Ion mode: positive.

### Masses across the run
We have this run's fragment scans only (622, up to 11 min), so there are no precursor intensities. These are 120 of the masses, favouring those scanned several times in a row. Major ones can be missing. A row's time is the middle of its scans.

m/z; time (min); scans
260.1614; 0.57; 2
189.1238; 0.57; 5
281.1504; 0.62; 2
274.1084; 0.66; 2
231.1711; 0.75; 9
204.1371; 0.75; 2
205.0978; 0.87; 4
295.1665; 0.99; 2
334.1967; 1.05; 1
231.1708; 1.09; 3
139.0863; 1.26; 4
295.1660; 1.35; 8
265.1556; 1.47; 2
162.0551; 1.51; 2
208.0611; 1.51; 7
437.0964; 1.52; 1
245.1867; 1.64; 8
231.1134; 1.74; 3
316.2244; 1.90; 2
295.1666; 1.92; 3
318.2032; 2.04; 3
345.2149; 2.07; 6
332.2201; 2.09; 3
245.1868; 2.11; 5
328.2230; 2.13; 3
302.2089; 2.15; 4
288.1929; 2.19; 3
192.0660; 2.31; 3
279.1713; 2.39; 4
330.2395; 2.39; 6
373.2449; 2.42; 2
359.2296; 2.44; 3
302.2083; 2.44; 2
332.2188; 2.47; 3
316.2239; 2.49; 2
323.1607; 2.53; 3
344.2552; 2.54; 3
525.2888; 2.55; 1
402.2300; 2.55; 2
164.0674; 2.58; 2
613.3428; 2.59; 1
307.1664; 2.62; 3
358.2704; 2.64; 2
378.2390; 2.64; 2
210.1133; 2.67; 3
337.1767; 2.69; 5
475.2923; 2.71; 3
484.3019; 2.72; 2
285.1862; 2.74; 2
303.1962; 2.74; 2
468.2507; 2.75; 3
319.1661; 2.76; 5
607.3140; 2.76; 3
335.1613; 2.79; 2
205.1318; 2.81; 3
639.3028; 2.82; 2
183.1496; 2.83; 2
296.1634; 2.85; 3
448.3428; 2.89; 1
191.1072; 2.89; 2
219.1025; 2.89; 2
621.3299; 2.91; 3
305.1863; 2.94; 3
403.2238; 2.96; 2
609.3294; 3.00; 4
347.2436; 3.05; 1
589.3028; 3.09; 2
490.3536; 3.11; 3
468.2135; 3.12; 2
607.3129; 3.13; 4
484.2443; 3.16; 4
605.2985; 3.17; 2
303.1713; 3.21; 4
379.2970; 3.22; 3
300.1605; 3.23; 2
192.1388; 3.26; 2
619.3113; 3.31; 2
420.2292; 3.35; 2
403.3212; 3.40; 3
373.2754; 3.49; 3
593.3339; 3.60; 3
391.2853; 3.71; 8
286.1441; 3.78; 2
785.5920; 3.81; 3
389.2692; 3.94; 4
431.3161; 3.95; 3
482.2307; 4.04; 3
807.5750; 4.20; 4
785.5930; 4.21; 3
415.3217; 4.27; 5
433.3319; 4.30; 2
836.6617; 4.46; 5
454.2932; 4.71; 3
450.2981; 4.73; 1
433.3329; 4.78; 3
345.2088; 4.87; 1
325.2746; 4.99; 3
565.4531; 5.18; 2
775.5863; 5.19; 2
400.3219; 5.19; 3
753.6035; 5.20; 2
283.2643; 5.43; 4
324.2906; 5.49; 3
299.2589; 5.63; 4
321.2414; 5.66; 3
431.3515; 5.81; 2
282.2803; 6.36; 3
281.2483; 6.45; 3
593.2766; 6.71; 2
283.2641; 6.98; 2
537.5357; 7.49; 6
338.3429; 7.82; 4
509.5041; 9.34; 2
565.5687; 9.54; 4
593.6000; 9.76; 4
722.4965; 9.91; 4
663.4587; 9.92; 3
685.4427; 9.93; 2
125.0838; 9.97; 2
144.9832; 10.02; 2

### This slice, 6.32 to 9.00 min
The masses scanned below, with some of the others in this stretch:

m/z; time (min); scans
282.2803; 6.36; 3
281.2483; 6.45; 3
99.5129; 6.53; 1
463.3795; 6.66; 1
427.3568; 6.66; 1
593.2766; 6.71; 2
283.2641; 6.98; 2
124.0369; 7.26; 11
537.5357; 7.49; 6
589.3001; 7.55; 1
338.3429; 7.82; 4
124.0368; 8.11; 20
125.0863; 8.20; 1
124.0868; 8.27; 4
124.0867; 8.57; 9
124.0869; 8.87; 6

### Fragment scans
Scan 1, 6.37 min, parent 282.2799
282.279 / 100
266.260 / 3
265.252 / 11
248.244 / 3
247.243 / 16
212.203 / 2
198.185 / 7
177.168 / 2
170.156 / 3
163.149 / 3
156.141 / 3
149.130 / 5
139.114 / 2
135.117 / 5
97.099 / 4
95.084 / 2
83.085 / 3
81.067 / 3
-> A weak lead: FA 18:1 amide, C18H35NO, [M+H]+.
Peak assignments:
  83.085 C6H11+
  135.117 C10H15+
  198.185 C12H24NO+
  247.243 C18H31+
  265.252 C18H33O+
  282.279 C18H36NO+ precursor

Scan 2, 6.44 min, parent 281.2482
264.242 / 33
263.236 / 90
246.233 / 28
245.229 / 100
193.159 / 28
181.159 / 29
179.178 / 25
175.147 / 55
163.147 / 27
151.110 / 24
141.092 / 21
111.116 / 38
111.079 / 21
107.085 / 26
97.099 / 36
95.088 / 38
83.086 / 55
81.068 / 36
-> Ion formula C18H33O2+; adduct and structure open. A better scan would help confirm this.

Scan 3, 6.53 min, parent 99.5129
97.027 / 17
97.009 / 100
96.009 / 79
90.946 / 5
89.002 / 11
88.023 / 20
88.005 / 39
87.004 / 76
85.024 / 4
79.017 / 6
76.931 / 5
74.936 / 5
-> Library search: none. No confident formula.

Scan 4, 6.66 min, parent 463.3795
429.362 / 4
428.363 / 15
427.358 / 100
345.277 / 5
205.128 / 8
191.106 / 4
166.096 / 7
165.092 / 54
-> [M+H]+ of C29H50O4; a weak lead is Cc1c(C)c2c(c(C)c1O)CCC(C)(CCCC(C)CCCC(C)(O)CCCC(C)(C)O)O2 or something close to it. Class: Prenol lipids.
Peak assignments:
  165.092 C10H13O2+
  191.106 C12H15O2+
  345.277 C23H37O2+
  427.358 C29H47O2+
Possible structures for C29H50O4 [M+H]+ (probability):
  Cc1c(C)c2c(c(C)c1O)CCC(C)(CCCC(C)CCCC(C)(O)CCCC(C)(C)O)O2: 0.37
  CC1=C(C)C(=O)C(CCC(C)(O)CCCC(C)CCCC(C)CCCC(C)(C)O)=C(C)C1=O: 0.10
  Cc1c(C)c2c(c(C)c1O)CCC(C)(CCCC(C)CC(O)CC(C)CCCC(C)(C)O)O2: 0.09
  Cc1c(C)c2c(c(C)c1O)CC(O)C(C)(CCCC(C)CCCC(C)CCCC(C)CO)O2 (in silico): 0.04
  not listed: 0.40

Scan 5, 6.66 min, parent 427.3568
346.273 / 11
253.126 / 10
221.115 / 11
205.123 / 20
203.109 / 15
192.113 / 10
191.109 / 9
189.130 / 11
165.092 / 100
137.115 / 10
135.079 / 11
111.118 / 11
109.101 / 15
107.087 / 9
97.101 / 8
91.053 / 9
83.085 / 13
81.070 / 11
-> Comes out with scan 4, and together they fit one molecule, C29H50O4, as [M+H]+ there and [M+H-2H2O]+ here. The ion is then C29H47O2+.

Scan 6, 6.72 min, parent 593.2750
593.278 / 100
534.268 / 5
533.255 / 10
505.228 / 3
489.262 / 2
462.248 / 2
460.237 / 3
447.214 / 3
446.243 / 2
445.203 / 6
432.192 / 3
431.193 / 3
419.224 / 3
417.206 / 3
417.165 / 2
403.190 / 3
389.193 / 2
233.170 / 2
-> Ion formula probably C35H37N4O5+. A better scan would help confirm this.
Peak assignments:
  389.193 C20H27N3O5+•
  417.165 C33H21+
  431.193 C26H27N2O4+
  432.192 C25H26N3O4+
  446.243 C27H32N3O3+
  447.214 C28H31O5+
  460.237 C31H30N3O+
  533.255 C33H33N4O3+
  593.278 C35H37N4O5+ precursor

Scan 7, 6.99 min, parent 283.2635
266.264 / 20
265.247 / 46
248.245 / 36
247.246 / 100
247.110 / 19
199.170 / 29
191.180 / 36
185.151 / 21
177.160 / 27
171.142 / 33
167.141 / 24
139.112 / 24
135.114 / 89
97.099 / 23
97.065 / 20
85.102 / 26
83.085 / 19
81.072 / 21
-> Ion formula C18H35O2+; adduct and structure open. Much of the strong signal is not assigned to this ion.

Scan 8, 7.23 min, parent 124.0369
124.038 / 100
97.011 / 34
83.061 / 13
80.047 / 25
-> Ion formula probably C4H7NNaO2+.

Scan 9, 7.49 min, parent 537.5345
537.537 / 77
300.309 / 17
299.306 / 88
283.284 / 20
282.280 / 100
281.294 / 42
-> [M+H]+ of C34H68N2O2; a weak lead is N-[2-(hexadecanoylamino)ethyl]hexadecanamide, CCCCCCCCCCCCCCCC(=O)NCCNC(=O)CCCCCCCCCCCCCCC or something close to it. Class: Fatty Acyls.
Peak assignments:
  281.294 C18H37N2+
  282.280 C18H36NO+
  299.306 C18H39N2O+
  537.537 C34H69N2O2+ precursor

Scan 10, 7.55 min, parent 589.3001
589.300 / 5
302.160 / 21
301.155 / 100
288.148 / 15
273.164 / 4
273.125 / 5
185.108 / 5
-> Ion formula probably C33H41N4O6+.
Peak assignments:
  185.108 C12H13N2+
  273.125 C15H17N2O3+
  273.164 C21H21+
  288.148 C19H18N3+
  301.155 C17H21N2O3+
  589.300 C33H41N4O6+ precursor

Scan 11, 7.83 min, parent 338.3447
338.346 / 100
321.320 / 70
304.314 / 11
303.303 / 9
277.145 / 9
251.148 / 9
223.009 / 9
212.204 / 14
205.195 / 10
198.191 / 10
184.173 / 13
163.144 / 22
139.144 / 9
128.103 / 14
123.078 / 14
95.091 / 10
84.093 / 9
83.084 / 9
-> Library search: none. No confident formula. Small ions: 83.084 C6H11+.

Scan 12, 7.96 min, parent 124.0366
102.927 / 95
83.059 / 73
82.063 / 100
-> Ion formula probably C4H7NNaO2+. A better scan would help confirm this.

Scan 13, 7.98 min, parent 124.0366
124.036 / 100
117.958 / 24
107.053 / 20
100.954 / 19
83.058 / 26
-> Ion formula probably C4H7NNaO2+. A better scan would help confirm this.

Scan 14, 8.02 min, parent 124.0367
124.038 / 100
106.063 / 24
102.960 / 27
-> Ion formula probably C4H7NNaO2+. A better scan would help confirm this.

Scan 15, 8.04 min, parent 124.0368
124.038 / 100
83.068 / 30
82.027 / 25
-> Ion formula probably C4H7NNaO2+. A better scan would help confirm this.

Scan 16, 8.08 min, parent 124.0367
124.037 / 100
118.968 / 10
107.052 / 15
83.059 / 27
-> Ion formula probably C4H7NNaO2+. A better scan would help confirm this.

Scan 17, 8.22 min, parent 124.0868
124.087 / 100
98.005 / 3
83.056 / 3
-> Ion formula C6H10N3+; adduct and structure open. A better scan would help confirm this.

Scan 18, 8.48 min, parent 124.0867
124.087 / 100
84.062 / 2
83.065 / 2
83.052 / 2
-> Likely formula C6H9N3 ([M+H]+, ion C6H10N3+).

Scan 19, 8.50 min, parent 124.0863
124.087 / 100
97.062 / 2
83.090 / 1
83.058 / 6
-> Ion formula C6H10N3+; adduct and structure open. A better scan would help confirm this.

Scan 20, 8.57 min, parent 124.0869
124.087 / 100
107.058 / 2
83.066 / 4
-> Ion formula probably C6H10N3+. A better scan would help confirm this.

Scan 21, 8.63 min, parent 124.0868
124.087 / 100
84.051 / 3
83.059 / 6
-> Ion formula C6H10N3+; adduct and structure open. A better scan would help confirm this.

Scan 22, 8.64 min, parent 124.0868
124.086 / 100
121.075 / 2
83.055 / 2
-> Ion formula C6H10N3+; adduct and structure open. A better scan would help confirm this.

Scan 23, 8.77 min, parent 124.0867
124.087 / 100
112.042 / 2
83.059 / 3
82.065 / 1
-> Ion formula C6H10N3+; adduct and structure open.
Peak assignments:
  82.065 C5H8N+
  83.059 C4H7N2+
  124.087 C6H10N3+ precursor

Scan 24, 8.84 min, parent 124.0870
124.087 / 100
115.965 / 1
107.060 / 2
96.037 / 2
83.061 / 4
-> Ion formula C6H10N3+; adduct and structure open.
Peak assignments:
  83.061 C4H7N2+
  107.060 C6H7N2+
  124.087 C6H10N3+ precursor

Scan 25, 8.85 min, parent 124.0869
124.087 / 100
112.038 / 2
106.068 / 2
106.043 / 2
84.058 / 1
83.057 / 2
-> Ion formula C6H10N3+; adduct and structure open.

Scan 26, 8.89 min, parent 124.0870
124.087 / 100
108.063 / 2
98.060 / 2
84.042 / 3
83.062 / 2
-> Ion formula C6H10N3+; adduct and structure open.

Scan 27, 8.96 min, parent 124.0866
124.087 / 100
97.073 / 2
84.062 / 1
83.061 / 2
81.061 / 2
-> Ion formula C6H10N3+; adduct and structure open.

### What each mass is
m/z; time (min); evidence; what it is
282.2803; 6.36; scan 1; tentatively FA 18:1 amide, C18H35NO [M+H]+, usually a lab contaminant
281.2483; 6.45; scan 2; probably C18H33O2+
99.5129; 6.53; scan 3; unknown
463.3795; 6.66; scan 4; tentatively Cc1c(C)c2c(c(C)c1O)CCC(C)(CCCC(C)CCCC(C)(O)CCCC(C)(C)O)O2 or an isomer, C29H50O4 [M+H]+
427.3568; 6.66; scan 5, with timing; probably [M+H-2H2O]+ of the molecule that gives 463.3795 (C29H50O4)
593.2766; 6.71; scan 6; tentatively C35H37N4O5+
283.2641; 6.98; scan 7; probably C18H35O2+ (the spectrum may be mixed)
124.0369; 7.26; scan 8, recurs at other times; tentatively C4H7NNaO2+ (perhaps background, or a peak's tail)
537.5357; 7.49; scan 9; tentatively N-[2-(hexadecanoylamino)ethyl]hexadecanamide or an isomer, C34H68N2O2 [M+H]+, usually a lab contaminant
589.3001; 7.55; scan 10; tentatively C33H41N4O6+
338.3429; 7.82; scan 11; unknown
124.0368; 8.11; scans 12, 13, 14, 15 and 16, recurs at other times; tentatively C4H7NNaO2+ (perhaps background, or a peak's tail)
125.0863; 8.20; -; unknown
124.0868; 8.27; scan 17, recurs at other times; probably C6H10N3+ (perhaps background, or a peak's tail)
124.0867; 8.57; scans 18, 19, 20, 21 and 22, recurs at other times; probably C6H9N3 [M+H]+ (perhaps background, or a peak's tail)
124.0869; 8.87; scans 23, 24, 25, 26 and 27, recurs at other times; C6H10N3+ (perhaps background, or a peak's tail)

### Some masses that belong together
- At 6.66 min, 2 masses probably come from one molecule, tentatively Cc1c(C)c2c(c(C)c1O)CCC(C)(CCCC(C)CCCC(C)(O)CCCC(C)(C)O)O2 or an isomer (C29H50O4): 463.3795 [M+H]+ and 427.3568 [M+H-2H2O]+.